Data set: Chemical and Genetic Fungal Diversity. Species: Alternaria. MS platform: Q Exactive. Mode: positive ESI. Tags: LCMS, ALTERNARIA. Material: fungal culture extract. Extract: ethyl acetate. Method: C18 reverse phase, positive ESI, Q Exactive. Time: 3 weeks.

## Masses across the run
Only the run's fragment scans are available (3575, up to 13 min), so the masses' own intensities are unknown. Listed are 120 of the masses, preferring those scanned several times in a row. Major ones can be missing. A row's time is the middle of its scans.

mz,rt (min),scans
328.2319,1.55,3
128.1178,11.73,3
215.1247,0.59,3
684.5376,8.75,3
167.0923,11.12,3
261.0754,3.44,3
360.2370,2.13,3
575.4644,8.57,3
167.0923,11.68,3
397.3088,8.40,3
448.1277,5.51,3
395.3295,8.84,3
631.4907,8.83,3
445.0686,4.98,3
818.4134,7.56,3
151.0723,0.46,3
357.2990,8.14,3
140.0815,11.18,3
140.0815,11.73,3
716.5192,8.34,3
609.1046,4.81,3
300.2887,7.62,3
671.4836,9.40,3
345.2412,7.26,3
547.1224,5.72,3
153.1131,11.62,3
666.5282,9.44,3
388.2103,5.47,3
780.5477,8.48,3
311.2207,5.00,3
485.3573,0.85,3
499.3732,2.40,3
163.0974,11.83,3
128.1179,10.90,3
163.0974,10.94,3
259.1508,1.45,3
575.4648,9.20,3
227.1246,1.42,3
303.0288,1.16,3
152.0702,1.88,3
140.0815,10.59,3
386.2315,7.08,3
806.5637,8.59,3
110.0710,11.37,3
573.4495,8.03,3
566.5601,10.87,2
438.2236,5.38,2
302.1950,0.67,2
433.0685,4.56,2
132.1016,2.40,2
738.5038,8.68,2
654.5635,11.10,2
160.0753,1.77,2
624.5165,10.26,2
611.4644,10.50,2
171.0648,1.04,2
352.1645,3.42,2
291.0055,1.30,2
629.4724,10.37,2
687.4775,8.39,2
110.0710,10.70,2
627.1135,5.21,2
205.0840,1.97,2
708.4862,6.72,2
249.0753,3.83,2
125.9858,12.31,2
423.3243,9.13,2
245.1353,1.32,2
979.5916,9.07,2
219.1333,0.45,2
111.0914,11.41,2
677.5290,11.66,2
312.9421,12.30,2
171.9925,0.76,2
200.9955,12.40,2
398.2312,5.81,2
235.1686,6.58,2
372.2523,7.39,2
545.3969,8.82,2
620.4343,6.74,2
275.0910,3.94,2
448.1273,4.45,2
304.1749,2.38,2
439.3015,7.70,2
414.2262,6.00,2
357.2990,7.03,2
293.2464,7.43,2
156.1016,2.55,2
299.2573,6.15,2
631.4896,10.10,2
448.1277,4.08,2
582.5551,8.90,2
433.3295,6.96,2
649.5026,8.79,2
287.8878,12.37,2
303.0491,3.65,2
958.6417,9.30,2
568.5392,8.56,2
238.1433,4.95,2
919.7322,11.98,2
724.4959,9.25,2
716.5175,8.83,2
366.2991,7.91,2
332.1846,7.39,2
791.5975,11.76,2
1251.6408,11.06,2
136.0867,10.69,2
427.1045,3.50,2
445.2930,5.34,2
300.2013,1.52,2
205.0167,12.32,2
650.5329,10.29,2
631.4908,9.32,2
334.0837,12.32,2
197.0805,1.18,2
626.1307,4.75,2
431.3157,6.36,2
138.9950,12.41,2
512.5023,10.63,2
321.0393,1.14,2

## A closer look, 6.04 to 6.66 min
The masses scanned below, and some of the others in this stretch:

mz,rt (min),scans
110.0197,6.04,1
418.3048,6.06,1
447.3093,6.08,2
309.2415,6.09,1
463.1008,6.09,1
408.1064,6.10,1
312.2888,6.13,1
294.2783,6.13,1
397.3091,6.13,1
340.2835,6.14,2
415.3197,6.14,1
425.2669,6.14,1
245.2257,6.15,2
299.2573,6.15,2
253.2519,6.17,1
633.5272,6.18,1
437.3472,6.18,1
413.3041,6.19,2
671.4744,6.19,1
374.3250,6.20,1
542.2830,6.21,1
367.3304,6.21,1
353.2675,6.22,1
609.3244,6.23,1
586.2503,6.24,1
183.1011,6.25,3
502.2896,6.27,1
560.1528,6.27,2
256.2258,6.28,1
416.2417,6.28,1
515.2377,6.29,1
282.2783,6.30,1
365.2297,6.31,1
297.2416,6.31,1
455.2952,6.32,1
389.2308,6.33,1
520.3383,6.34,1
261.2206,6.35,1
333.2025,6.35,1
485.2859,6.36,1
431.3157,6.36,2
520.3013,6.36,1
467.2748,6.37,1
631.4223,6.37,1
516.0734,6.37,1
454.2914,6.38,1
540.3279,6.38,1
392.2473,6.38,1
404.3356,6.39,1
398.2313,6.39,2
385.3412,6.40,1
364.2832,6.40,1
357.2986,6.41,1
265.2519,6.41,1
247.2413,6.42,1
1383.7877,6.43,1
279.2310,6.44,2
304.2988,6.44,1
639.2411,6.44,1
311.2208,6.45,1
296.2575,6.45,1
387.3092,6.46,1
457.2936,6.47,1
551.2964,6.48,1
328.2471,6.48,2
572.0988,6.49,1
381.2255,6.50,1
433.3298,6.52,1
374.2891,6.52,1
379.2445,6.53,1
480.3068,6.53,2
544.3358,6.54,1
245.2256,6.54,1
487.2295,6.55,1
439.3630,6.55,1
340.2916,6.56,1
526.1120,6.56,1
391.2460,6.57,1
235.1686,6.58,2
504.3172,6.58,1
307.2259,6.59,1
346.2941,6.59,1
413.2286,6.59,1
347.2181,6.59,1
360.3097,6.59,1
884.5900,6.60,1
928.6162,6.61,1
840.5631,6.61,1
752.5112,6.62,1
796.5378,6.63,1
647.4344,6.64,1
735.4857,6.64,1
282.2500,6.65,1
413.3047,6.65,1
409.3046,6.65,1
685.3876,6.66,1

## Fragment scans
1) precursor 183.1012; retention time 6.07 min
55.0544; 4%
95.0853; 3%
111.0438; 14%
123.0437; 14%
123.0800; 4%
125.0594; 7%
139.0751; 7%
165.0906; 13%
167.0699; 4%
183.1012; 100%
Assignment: Ion C10H15O3+, likely [M+H]+ of C10H14O3; structure open.
Peak assignments:
  183.1012 C10H15O3+ (precursor)
  167.0699 C9H11O3+ (loss of CH4)
  165.0906 C10H13O2+ (loss of H2O)
  139.0751 C8H11O2+ (loss of C2H4O)
  125.0594 C7H9O2+ (loss of C3H6O)
  123.0800 C8H11O+ (loss of C2H4O2)
  123.0437 C7H7O2+ (loss of C3H8O)
  111.0438 C6H7O2+ (loss of C4H8O)
  95.0853 C7H11+ (loss of C3H4O3)
  55.0544 C4H7+

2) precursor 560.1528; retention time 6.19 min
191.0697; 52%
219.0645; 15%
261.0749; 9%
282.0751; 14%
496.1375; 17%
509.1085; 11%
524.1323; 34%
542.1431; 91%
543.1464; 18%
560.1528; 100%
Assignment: [M+H]+ of C30H25NO10; a weak lead is COc1cc(O)c2c(c1)C1=CC3=Nc4cc(C)c(-c5cc(OC)cc(O)c5C(=O)O)cc4OC3(O)CC1(C)OC2=O or something close to it.
Peak assignments:
  560.1528 C30H26NO10+ (precursor)
  542.1431 C30H24NO9+ (loss of H2O)
  524.1323 C30H22NO8+ (loss of 2 H2O)
  509.1085 C29H19NO8+•
  496.1375 C29H22NO7+ (loss of CH2O2 + H2O)
  282.0751 C16H12NO4+
  261.0749 C14H13O5+
  219.0645 C12H11O4+
  191.0697 C11H11O3+
Structure candidates for C30H25NO10 [M+H]+, most likely first:
  COc1cc(O)c2c(c1)C1=CC3=Nc4cc(C)c(-c5cc(OC)cc(O)c5C(=O)O)cc4OC3(O)CC1(C)OC2=O, p=0.41
  not listed, p=0.59

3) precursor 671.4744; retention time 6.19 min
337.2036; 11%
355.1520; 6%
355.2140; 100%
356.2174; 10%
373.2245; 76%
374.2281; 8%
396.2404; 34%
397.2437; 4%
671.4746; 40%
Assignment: Ranked ion formulas (unconfirmed): C36H68N2O7P+ 0.13. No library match.

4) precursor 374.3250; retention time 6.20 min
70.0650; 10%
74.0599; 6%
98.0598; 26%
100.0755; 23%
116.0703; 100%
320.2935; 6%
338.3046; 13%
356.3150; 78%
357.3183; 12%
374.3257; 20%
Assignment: A weak lead: Cer 21:0;O3, C21H43NO4, [M+H]+.
Peak assignments:
  374.3257 C21H44NO4+ (precursor)
  356.3150 C21H42NO3+ (loss of H2O)
  338.3046 C21H40NO2+ (loss of 2 H2O)
  320.2935 C21H38NO+ (loss of 3 H2O)
  116.0703 C5H10NO2+
  100.0755 C5H10NO+
  98.0598 C5H8NO+
  74.0599 C3H8NO+
  70.0650 C4H8N+

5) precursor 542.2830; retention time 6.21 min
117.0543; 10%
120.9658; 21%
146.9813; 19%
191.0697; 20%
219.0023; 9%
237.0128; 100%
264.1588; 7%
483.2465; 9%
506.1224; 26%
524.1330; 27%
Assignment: Best ion formula, uncertain: C25H46NNaO8P+.
Peak assignments:
  483.2465 C23H41NaO7P+ (loss of C2H5NO)
  264.1588 C15H22NO3+
  237.0128 C5H11NaO7P+
  219.0023 C5H9NaO6P+
  191.0697 C11H11O3+
  146.9813 C2H5NaO4P+
  117.0543 C5H9O3+

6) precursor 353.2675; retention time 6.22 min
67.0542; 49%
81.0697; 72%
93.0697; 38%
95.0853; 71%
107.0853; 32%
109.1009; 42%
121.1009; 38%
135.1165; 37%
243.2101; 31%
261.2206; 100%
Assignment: Composition C21H37O4+; not identified further. Likely class: Fatty Acyls.
Peak assignments:
  261.2206 C18H29O+ (loss of C3H8O3)
  243.2101 C18H27+
  135.1165 C10H15+
  109.1009 C8H13+
  107.0853 C8H11+
  95.0853 C7H11+
  93.0697 C7H9+
  81.0697 C6H9+
  67.0542 C5H7+

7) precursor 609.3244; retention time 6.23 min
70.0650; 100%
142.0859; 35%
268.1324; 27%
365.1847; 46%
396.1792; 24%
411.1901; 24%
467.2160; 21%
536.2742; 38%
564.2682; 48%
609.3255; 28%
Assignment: Neutral losses: C2H7N to 564.2682. Small ions: 142.0859 C7H12NO2+, 70.0650 C4H8N+. Often a marker: 70.0650 (proline immonium); isomers are possible. Ranked ion formulas (unconfirmed): C31H46N4NaO7+ 0.09. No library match.

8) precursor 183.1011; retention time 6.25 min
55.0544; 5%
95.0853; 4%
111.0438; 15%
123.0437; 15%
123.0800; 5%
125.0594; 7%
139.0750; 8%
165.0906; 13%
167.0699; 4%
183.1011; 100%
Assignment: Ion C10H15O3+, likely [M+H]+ of C10H14O3; structure open.
Peak assignments:
  183.1011 C10H15O3+ (precursor)
  167.0699 C9H11O3+ (loss of CH4)
  165.0906 C10H13O2+ (loss of H2O)
  139.0750 C8H11O2+ (loss of C2H4O)
  125.0594 C7H9O2+ (loss of C3H6O)
  123.0800 C8H11O+ (loss of C2H4O2)
  123.0437 C7H7O2+ (loss of C3H8O)
  111.0438 C6H7O2+ (loss of C4H8O)
  95.0853 C7H11+ (loss of C3H4O3)
  55.0544 C4H7+

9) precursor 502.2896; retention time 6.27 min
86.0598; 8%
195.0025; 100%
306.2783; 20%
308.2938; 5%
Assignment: [M+Na]+ of C23H46NO7P; a weak lead is GP-NAE 18:1, CCCCCCCCC=CCCCCCCCC(=O)NCCOP(=O)(O)OCC(O)CO or something close to it.
Peak assignments:
  308.2938 C20H38NO+
  306.2783 C20H36NO+
  195.0025 C3H9NaO6P+
  86.0598 C4H8NO+

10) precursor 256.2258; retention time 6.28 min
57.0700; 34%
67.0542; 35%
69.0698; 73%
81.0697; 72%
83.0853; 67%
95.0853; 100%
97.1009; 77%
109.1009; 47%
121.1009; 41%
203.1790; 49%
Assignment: Ion C15H30NO2+, likely [M+NH4]+ of C15H26O2; structure open.
Peak assignments:
  203.1790 C15H23+ (loss of 2 H2O + NH3)
  109.1009 C8H13+
  97.1009 C7H13+
  95.0853 C7H11+
  83.0853 C6H11+
  81.0697 C6H9+
  69.0698 C5H9+
  67.0542 C5H7+
  57.0700 C4H9+

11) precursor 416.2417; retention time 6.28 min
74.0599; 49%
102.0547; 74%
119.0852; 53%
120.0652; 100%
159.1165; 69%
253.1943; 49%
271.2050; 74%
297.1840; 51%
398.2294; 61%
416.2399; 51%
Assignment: Ion C24H34NO5+, likely [M+H]+ of C24H33NO5; structure open.
Peak assignments:
  416.2399 C24H34NO5+ (precursor)
  297.1840 C20H25O2+
  271.2050 C19H27O+
  253.1943 C19H25+
  159.1165 C12H15+
  120.0652 C4H10NO3+
  119.0852 C9H11+
  102.0547 C4H8NO2+
  74.0599 C3H8NO+

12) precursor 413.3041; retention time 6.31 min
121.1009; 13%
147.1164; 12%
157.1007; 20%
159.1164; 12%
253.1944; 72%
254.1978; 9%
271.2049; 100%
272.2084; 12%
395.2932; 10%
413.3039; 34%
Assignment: Composition C27H41O3+; not identified further. Likely class: Steroids and steroid derivatives.
Peak assignments:
  413.3039 C27H41O3+ (precursor)
  395.2932 C27H39O2+ (loss of H2O)
  271.2049 C19H27O+
  253.1944 C19H25+
  159.1164 C12H15+
  157.1007 C12H13+
  147.1164 C11H15+

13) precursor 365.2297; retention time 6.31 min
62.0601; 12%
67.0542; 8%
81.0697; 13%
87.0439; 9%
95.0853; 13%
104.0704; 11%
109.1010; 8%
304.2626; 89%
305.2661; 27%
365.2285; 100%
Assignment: Small ions: 109.1010 C8H13+, 104.0704 C4H10NO2+, 95.0853 C7H11+, 87.0439 C4H7O2+, 81.0697 C6H9+, 67.0542 C5H7+, 62.0601 C2H8NO+. No formula scored well. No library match.

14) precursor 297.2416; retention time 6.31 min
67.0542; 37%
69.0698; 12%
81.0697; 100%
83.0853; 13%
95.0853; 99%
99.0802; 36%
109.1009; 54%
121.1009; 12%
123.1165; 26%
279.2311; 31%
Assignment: Composition C18H33O3+; not identified further.
Peak assignments:
  279.2311 C18H31O2+ (loss of H2O)
  123.1165 C9H15+
  109.1009 C8H13+
  99.0802 C6H11O+
  95.0853 C7H11+
  83.0853 C6H11+
  81.0697 C6H9+
  69.0698 C5H9+
  67.0542 C5H7+

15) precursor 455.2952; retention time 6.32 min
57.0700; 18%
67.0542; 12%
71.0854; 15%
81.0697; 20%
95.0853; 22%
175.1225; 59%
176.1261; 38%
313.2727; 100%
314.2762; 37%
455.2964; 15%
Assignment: Composition C21H45NO7P+; not identified further. What was isolated is the M+1 isotope of that ion.

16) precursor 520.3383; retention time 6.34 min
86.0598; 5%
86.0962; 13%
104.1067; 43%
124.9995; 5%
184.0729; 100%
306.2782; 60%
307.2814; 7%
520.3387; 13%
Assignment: A weak lead: LPC 18:2, C26H50NO7P, [M+H]+.
Peak assignments:
  520.3387 C26H51NO7P+ (precursor)
  306.2782 C20H36NO+
  184.0729 C5H15NO4P+
  124.9995 C2H6O4P+
  104.1067 C5H14NO+
  86.0962 C5H12N+
  86.0598 C4H8NO+

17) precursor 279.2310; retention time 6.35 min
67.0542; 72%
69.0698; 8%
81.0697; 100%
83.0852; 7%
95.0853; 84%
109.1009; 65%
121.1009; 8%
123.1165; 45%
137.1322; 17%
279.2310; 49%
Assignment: Composition C18H31O2+; not identified further. Likely class: Fatty Acyls.
Peak assignments:
  279.2310 C18H31O2+ (precursor)
  137.1322 C10H17+
  123.1165 C9H15+
  109.1009 C8H13+
  95.0853 C7H11+
  83.0852 C6H11+
  81.0697 C6H9+
  69.0698 C5H9+
  67.0542 C5H7+

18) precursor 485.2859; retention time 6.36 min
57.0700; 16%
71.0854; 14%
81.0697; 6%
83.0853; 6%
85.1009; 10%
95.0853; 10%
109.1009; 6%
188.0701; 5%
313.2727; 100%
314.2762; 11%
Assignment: Level 3: C22H45O9P | [M+H]+ | LPG 16:0 or isomer. (lysophosphatidylglycerol).
Peak assignments:
  313.2727 C19H37O3+
  109.1009 C8H13+

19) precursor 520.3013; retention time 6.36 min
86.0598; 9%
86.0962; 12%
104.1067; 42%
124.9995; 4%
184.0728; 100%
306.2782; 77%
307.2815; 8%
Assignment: [M+H]+ of C25H46NO8P; a weak lead is CCCCCC=CCC=CCCCCCCCC(=O)NCCOP(=O)(O)OCC(O)COC(C)=O or something close to it.
Peak assignments:
  306.2782 C20H36NO+
  184.0728 C5H15NO4P+
  124.9995 C2H6O4P+
  104.1067 C5H14NO+
  86.0962 C5H12N+
  86.0598 C4H8NO+

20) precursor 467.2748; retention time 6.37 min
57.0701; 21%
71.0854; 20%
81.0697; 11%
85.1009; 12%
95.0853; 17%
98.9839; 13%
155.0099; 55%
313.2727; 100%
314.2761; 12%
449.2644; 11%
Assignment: Appears at about the same time as scan 18, and the two masses fit one molecule, C22H45O9P, as [M+H]+ there and [M+H-H2O]+ here. The ion is then C22H44O8P+.
Peak assignments:
  449.2644 C22H42O7P+ (loss of H2O)
  313.2727 C19H37O3+
  155.0099 C3H8O5P+
  98.9839 H4O4P+
  95.0853 C7H11+
  85.1009 C6H13+
  81.0697 C6H9+
  71.0854 C5H11+
  57.0701 C4H9+

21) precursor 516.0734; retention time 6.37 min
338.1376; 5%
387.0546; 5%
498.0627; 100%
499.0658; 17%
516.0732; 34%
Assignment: Neutral losses: H2O to 498.0627. Ranked ion formulas (unconfirmed): C22H23NNaO8S2+ 0.14. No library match.

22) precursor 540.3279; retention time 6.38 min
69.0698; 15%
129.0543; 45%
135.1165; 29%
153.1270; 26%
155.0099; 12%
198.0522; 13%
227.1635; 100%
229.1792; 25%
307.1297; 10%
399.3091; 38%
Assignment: Best ion formula, uncertain: C25H51NO9P+. Likely class: Glycerophospholipids.
Peak assignments:
  399.3091 C23H43O5+
  307.1297 C13H24O6P+
  229.1792 C13H25O3+
  227.1635 C13H23O3+
  198.0522 C5H13NO5P+
  155.0099 C3H8O5P+
  153.1270 C10H17O+
  135.1165 C10H15+
  129.0543 C6H9O3+
  69.0698 C5H9+

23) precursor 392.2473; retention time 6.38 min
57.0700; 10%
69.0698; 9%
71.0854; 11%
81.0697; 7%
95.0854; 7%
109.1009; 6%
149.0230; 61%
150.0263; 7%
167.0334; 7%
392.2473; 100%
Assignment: Best ion formula, uncertain: C21H36NaO5+. What was isolated is the M+1 isotope of that ion.

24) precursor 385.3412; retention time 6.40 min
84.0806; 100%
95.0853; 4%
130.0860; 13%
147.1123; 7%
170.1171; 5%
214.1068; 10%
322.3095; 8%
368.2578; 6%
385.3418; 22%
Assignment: Ion C22H45N2O3+, likely [M+H]+ of C22H44N2O3; structure open. Likely class: Carboxylic acids and derivatives.
Peak assignments:
  385.3418 C22H45N2O3+ (precursor)
  322.3095 C21H40NO+ (loss of CH5NO2)
  170.1171 C9H16NO2+
  147.1123 C6H15N2O2+
  130.0860 C6H12NO2+
  95.0853 C7H11+
  84.0806 C5H10N+
Structure candidates for C22H44N2O3 [M+H]+, most likely first:
  2-amino-6-(hexadecanoylamino)hexanoic acid, CCCCCCCCCCCCCCCC(=O)NCCCCC(N)C(=O)O, p=0.18
  Lys-C16:0, CCCCCCCCCCCCCCCC(=O)NC(CCCCN)C(=O)O, p=0.12
  not listed, p=0.70

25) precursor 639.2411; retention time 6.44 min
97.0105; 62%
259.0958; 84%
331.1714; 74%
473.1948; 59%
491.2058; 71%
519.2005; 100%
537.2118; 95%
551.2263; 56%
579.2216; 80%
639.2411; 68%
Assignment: [M+H]+ of C34H38O12; best candidate, uncertain: CC(=O)OC1(C)C(=O)C2=COC3(C=C2C(=C2C(=O)C(C)(OC(C)=O)C(=O)C4=COC5(CCCC(C)O5)CC42)C1=O)CCCC(C)O3.
Peak assignments:
  639.2411 C34H39O12+ (precursor)
  579.2216 C32H35O10+ (loss of C2H4O2)
  551.2263 C31H35O9+ (loss of C3H4O3)
  537.2118 C30H33O9+
  519.2005 C30H31O8+
  491.2058 C29H31O7+
  473.1948 C29H29O6+
  259.0958 C15H15O4+
Structure candidates for C34H38O12 [M+H]+, most likely first:
  CC(=O)OC1(C)C(=O)C2=COC3(C=C2C(=C2C(=O)C(C)(OC(C)=O)C(=O)C4=COC5(CCCC(C)O5)CC42)C1=O)CCCC(C)O3, p=0.59
  Cochliodone H, CC(=O)OC1(C)C(=O)C2=COC(CCCC(C)O)=CC2=C(C2=C3CC4(CCCC(C)O4)OC=C3C(=O)C(C)(OC(C)=O)C2=O)C1=O, p=0.04
  not listed, p=0.37

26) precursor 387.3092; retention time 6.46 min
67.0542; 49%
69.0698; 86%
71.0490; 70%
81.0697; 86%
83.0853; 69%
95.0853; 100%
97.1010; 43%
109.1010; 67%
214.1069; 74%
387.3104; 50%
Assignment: Small ions: 109.1010 C8H13+, 97.1010 C7H13+, 95.0853 C7H11+, 83.0853 C6H11+, 81.0697 C6H9+, 71.0490 C4H7O+, 69.0698 C5H9+, 67.0542 C5H7+. No formula scored well. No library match.

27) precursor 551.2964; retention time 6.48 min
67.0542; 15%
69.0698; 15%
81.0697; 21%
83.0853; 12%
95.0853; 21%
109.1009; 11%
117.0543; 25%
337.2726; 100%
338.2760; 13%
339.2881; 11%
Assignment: Best ion formula, uncertain: C26H48O10P+.
Peak assignments:
  339.2881 C21H39O3+
  337.2726 C21H37O3+
  117.0543 C5H9O3+
  109.1009 C8H13+
  95.0853 C7H11+
  83.0853 C6H11+
  81.0697 C6H9+
  69.0698 C5H9+
  67.0542 C5H7+

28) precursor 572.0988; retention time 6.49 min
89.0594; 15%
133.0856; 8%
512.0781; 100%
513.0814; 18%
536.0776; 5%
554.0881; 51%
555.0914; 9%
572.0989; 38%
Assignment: Neutral losses: H2O to 554.0881, C2H4O2 to 512.0781. Small ions: 133.0856 C6H13O3+, 89.0594 C4H9O2+. Often a marker: 89.0594 (polyethylene glycol unit); isomers are possible. No formula scored well. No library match.

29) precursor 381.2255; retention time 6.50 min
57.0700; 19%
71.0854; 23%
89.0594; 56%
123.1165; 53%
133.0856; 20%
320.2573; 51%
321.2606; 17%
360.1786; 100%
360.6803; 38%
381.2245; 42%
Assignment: Best ion formula, uncertain: C21H33O6+. Another ion of the same compound would help confirm this.

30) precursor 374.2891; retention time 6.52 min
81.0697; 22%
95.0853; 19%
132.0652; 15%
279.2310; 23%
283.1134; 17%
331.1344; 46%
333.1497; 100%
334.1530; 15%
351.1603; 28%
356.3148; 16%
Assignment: Ion C20H40NO5+, likely [M+NH4]+ of C20H36O5; structure open. Some main peaks are unassigned, so the spectrum may be mixed.

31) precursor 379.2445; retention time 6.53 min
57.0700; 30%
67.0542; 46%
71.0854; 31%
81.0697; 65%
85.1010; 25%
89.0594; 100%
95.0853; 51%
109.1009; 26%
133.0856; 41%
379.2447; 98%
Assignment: Elutes with scan 30, and together they fit one molecule, C20H36O5, as [M+NH4]+ there and [M+Na]+ here. That would make the ion C20H36NaO5+.
Peak assignments:
  379.2447 C20H36NaO5+ (precursor)
  109.1009 C8H13+
  95.0853 C7H11+
  85.1010 C6H13+
  81.0697 C6H9+
  71.0854 C5H11+
  67.0542 C5H7+
  57.0700 C4H9+

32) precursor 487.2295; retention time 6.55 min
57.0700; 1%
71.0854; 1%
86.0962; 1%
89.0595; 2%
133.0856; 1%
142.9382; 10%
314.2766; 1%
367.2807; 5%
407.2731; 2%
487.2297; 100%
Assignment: Best ion formula, uncertain: C27H35O8+. This scan alone may not settle the call.

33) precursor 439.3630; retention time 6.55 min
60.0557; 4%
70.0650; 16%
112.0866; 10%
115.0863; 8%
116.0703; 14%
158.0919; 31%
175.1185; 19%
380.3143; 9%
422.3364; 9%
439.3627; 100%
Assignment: A weak lead: FA 18:1 amide of arginine, C24H46N4O3, [M+H]+.
Peak assignments:
  439.3627 C24H47N4O3+ (precursor)
  422.3364 C24H44N3O3+ (loss of NH3)
  380.3143 C23H42NO3+ (loss of CH5N3)
  175.1185 C6H15N4O2+
  158.0919 C6H12N3O2+
  116.0703 C5H10NO2+
  115.0863 C5H11N2O+
  112.0866 C5H10N3+
  70.0650 C4H8N+

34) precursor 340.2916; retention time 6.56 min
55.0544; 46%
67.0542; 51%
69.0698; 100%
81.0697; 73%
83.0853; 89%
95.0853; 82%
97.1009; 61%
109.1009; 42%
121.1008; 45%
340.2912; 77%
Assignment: Small ions: 109.1009 C8H13+, 97.1009 C7H13+, 95.0853 C7H11+, 83.0853 C6H11+, 81.0697 C6H9+, 69.0698 C5H9+, 67.0542 C5H7+, 55.0544 C4H7+. No formula scored well. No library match.

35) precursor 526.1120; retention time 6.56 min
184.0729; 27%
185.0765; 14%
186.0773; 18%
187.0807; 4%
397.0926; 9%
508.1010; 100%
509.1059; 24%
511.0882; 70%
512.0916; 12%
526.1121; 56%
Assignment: Ion C29H20NO9+, likely [M+H]+ of C29H19NO9; structure open.
Peak assignments:
  526.1121 C29H20NO9+ (precursor)
  511.0882 C28H17NO9+•
  508.1010 C29H18NO8+ (loss of H2O)

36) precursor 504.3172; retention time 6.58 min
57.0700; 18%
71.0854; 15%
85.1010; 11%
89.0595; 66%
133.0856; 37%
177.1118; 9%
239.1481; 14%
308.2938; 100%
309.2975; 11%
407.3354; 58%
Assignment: Best ion formula, uncertain: C22H50NO9S+.
Peak assignments:
  407.3354 C22H47O6+ (loss of H3NO3S)
  308.2938 C20H38NO+
  239.1481 C10H23O6+
  177.1118 C8H17O4+
  133.0856 C6H13O3+
  89.0595 C4H9O2+
  85.1010 C6H13+
  71.0854 C5H11+
  57.0700 C4H9+

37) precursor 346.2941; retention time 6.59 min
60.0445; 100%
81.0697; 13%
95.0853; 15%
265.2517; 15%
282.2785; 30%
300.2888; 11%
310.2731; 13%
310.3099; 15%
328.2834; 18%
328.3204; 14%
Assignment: [M+H]+ of C19H39NO4; a weak lead is N-[(2S,3S,4R)-1,3,4-trihydroxyoctadecan-2-yl]formamide, CCCCCCCCCCCCCCC(O)C(O)C(CO)NC=O or something close to it.
Peak assignments:
  328.2834 C19H38NO3+ (loss of H2O)
  310.2731 C19H36NO2+ (loss of 2 H2O)
  300.2888 C18H38NO2+ (loss of CH2O2)
  282.2785 C18H36NO+ (loss of CH2O2 + H2O)
  265.2517 C18H33O+
  95.0853 C7H11+
  81.0697 C6H9+
  60.0445 C2H6NO+
Structure candidates for C19H39NO4 [M+H]+, most likely first:
  N-[(2S,3S,4R)-1,3,4-trihydroxyoctadecan-2-yl]formamide, CCCCCCCCCCCCCCC(O)C(O)C(CO)NC=O, p=0.11
  not listed, p=0.89

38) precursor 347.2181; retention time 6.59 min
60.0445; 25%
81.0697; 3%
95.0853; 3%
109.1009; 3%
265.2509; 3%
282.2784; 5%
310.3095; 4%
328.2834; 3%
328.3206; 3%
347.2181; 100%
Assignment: Composition C19H32NaO4+; not identified further. Another ion of the same compound would help confirm this.

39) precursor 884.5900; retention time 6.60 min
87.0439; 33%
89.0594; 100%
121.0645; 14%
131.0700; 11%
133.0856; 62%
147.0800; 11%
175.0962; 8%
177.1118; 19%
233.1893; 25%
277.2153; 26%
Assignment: [M+NH4]+ of C44H82O16; best candidate, uncertain: CC(C)(C)CC(C)(C)c1ccc(OCCOCCOCCOCCOCCOCCOCCOCCOCCOCCOCCOCCOCCOCCOCCO)cc1.
Peak assignments:
  277.2153 C18H29O2+
  233.1893 C16H25O+
  177.1118 C8H17O4+
  175.0962 C8H15O4+
  147.0800 C10H11O+
  133.0856 C6H13O3+
  131.0700 C6H11O3+
  121.0645 C8H9O+
  89.0594 C4H9O2+
  87.0439 C4H7O2+
Structure candidates for C44H82O16 [M+NH4]+, most likely first:
  CC(C)(C)CC(C)(C)c1ccc(OCCOCCOCCOCCOCCOCCOCCOCCOCCOCCOCCOCCOCCOCCOCCO)cc1, p=0.57
  not listed, p=0.43

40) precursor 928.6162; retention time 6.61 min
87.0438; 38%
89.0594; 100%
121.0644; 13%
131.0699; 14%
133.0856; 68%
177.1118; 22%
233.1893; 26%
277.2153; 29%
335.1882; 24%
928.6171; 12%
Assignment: Best ion formula, uncertain: C46H90NO17+.
Peak assignments:
  928.6171 C46H90NO17+ (precursor)
  335.1882 C22H25NO2+•
  277.2153 C18H29O2+
  233.1893 C16H25O+
  177.1118 C8H17O4+
  133.0856 C6H13O3+
  131.0699 C6H11O3+
  121.0644 C8H9O+
  89.0594 C4H9O2+
  87.0438 C4H7O2+

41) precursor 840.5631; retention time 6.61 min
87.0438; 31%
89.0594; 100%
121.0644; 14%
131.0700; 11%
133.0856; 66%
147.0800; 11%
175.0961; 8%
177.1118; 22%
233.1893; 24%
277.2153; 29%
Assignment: Ion C42H82NO15+, likely [M+NH4]+ of C42H78O15; structure open.
Peak assignments:
  277.2153 C18H29O2+
  233.1893 C16H25O+
  177.1118 C8H17O4+
  175.0961 C8H15O4+
  147.0800 C10H11O+
  133.0856 C6H13O3+
  131.0700 C6H11O3+
  121.0644 C8H9O+
  89.0594 C4H9O2+
  87.0438 C4H7O2+

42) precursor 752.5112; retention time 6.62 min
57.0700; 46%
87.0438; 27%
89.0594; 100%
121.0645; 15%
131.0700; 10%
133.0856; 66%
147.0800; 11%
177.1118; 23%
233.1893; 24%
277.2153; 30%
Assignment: [M+NH4]+ of C38H70O13, probably CC(C)(C)CC(C)(C)c1ccc(OCCOCCOCCOCCOCCOCCOCCOCCOCCOCCOCCOCCO)cc1. Likely class: Benzene and substituted derivatives.
Peak assignments:
  277.2153 C18H29O2+
  233.1893 C16H25O+
  177.1118 C8H17O4+
  147.0800 C10H11O+
  133.0856 C6H13O3+
  131.0700 C6H11O3+
  121.0645 C8H9O+
  89.0594 C4H9O2+
  87.0438 C4H7O2+
  57.0700 C4H9+
Structure candidates for C38H70O13 [M+NH4]+, most likely first:
  CC(C)(C)CC(C)(C)c1ccc(OCCOCCOCCOCCOCCOCCOCCOCCOCCOCCOCCOCCO)cc1, p=0.74
  CCCCCCCCc1ccc(OCCOCCOCCOCCOCCOCCOCCOCCOCCOCCOCCOCCO)cc1, p=0.04
  not listed, p=0.22

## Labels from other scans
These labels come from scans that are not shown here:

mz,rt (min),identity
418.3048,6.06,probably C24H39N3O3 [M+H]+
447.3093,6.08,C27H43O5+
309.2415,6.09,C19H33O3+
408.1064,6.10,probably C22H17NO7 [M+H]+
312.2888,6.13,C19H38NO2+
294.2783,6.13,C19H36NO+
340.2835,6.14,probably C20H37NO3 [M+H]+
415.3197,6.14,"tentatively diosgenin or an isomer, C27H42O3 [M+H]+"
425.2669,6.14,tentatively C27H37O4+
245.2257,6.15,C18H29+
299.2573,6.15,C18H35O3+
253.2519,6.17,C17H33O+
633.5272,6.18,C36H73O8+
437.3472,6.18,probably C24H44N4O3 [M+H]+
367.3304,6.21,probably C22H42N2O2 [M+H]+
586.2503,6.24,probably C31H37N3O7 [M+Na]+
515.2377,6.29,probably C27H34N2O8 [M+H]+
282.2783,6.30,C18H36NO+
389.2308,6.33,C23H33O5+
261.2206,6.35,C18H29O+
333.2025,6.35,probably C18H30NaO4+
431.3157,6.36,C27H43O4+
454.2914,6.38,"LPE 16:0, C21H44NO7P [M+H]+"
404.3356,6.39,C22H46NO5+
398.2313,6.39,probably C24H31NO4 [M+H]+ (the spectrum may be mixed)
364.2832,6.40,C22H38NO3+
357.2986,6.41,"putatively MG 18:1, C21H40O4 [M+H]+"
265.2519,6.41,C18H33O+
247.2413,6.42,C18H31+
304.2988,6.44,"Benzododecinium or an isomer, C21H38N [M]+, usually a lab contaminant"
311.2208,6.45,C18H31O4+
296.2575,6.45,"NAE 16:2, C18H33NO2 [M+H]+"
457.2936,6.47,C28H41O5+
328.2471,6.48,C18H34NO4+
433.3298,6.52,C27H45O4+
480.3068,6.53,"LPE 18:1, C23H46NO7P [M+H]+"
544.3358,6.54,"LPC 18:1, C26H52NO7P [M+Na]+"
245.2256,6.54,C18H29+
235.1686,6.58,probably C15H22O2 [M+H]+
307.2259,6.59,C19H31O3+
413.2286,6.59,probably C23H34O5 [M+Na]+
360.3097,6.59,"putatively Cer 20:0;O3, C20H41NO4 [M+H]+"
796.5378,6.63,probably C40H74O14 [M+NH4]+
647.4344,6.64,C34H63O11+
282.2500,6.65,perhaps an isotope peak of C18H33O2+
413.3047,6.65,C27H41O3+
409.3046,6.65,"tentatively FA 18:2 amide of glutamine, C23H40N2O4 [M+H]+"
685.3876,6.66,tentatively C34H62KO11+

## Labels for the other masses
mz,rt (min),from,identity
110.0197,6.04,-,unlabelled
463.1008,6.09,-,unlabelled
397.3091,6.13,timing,probably [M+H-H2O]+ of the molecule that gives 415.3197 (tentatively diosgenin or an isomer)
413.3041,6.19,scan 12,C27H41O3+
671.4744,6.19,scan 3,unlabelled
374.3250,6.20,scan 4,"tentatively Cer 21:0;O3, C21H43NO4 [M+H]+"
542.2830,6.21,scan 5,tentatively C25H46NNaO8P+
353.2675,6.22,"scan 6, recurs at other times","C21H37O4+ (perhaps background, or a peak's tail)"
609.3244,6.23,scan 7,unlabelled
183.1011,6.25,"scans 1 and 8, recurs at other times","probably C10H14O3 [M+H]+ (perhaps background, or a peak's tail)"
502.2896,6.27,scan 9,"tentatively GP-NAE 18:1 or an isomer, C23H46NO7P [M+Na]+"
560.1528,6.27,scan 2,"tentatively COc1cc(O)c2c(c1)C1=CC3=Nc4cc(C)c(-c5cc(OC)cc(O)c5C(=O)O)cc4OC3(O)CC1(C)OC2=O or an isomer, C30H25NO10 [M+H]+"
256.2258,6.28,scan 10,probably C15H26O2 [M+NH4]+
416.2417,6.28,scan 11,probably C24H33NO5 [M+H]+
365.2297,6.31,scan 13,unlabelled
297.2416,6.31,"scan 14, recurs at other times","C18H33O3+ (perhaps background, or a peak's tail)"
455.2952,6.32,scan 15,perhaps an isotope peak of C21H45NO7P+
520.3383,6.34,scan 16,"tentatively LPC 18:2, C26H50NO7P [M+H]+"
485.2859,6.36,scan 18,"tentatively LPG 16:0 or an isomer, C22H45O9P [M+H]+"
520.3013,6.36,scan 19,"tentatively CCCCCC=CCC=CCCCCCCCC(=O)NCCOP(=O)(O)OCC(O)COC(C)=O or an isomer, C25H46NO8P [M+H]+"
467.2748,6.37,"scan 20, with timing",probably [M+H-H2O]+ of the molecule that gives 485.2859 (tentatively LPG 16:0 or an isomer)
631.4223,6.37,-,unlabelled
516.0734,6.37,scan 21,unlabelled
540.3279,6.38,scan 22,tentatively C25H51NO9P+
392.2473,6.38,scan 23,perhaps an isotope peak of C21H36NaO5+
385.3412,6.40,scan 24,probably C22H44N2O3 [M+H]+
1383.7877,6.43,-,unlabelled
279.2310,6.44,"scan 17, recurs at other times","C18H31O2+ (perhaps background, or a peak's tail)"
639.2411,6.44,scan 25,"tentatively CC(=O)OC1(C)C(=O)C2=COC3(C=C2C(=C2C(=O)C(C)(OC(C)=O)C(=O)C4=COC5(CCCC(C)O5)CC42)C1=O)CCCC(C)O3, C34H38O12 [M+H]+"
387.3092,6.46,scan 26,unlabelled
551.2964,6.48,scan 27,tentatively C26H48O10P+
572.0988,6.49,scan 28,unlabelled
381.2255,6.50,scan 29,tentatively C21H33O6+
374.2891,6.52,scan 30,probably C20H36O5 [M+NH4]+ (the spectrum may be mixed)
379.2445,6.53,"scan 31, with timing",probably [M+Na]+ of the molecule that gives 374.2891 (C20H36O5)
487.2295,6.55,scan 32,tentatively C27H35O8+
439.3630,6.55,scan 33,"tentatively FA 18:1 amide of arginine, C24H46N4O3 [M+H]+"
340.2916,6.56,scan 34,unlabelled
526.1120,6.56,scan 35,probably C29H19NO9 [M+H]+
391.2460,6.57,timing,probably [M+H]+ of the molecule that gives 413.2286 (C23H34O5)
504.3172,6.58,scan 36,tentatively C22H50NO9S+
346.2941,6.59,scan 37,"tentatively N-[(2S,3S,4R)-1,3,4-trihydroxyoctadecan-2-yl]formamide or an isomer, C19H39NO4 [M+H]+"
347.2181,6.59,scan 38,probably C19H32NaO4+
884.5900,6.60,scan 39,"tentatively CC(C)(C)CC(C)(C)c1ccc(OCCOCCOCCOCCOCCOCCOCCOCCOCCOCCOCCOCCOCCOCCOCCO)cc1, C44H82O16 [M+NH4]+, usually a lab contaminant"
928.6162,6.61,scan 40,tentatively C46H90NO17+
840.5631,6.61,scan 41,probably C42H78O15 [M+NH4]+
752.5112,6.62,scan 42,"likely CC(C)(C)CC(C)(C)c1ccc(OCCOCCOCCOCCOCCOCCOCCOCCOCCOCCOCCOCCO)cc1, C38H70O13 [M+NH4]+, usually a lab contaminant"
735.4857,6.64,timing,"probably [M+H]+ of the molecule that gives 752.5112 (C38H70O13), usually a lab contaminant"

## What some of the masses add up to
- At 6.14 min, 2 masses probably come from one molecule, tentatively diosgenin or an isomer (C27H42O3): 415.3197 [M+H]+ and 397.3091 [M+H-H2O]+.
- At 6.36 min, 2 masses probably come from one molecule, tentatively LPG 16:0 or an isomer (C22H45O9P): 485.2859 [M+H]+ and 467.2748 [M+H-H2O]+.
- At 6.52 min, 2 masses probably come from one molecule, C20H36O5: 374.2891 [M+NH4]+ and 379.2445 [M+Na]+.
- At 6.59 min, 2 masses probably come from one molecule, C23H34O5: 413.2286 [M+Na]+ and 391.2460 [M+H]+.
- At 6.62 min, 2 masses probably come from one molecule, likely CC(C)(C)CC(C)(C)c1ccc(OCCOCCOCCOCCOCCOCCOCCOCCOCCOCCOCCOCCO)cc1 (C38H70O13), usually a lab contaminant: 752.5112 [M+NH4]+ and 735.4857 [M+H]+.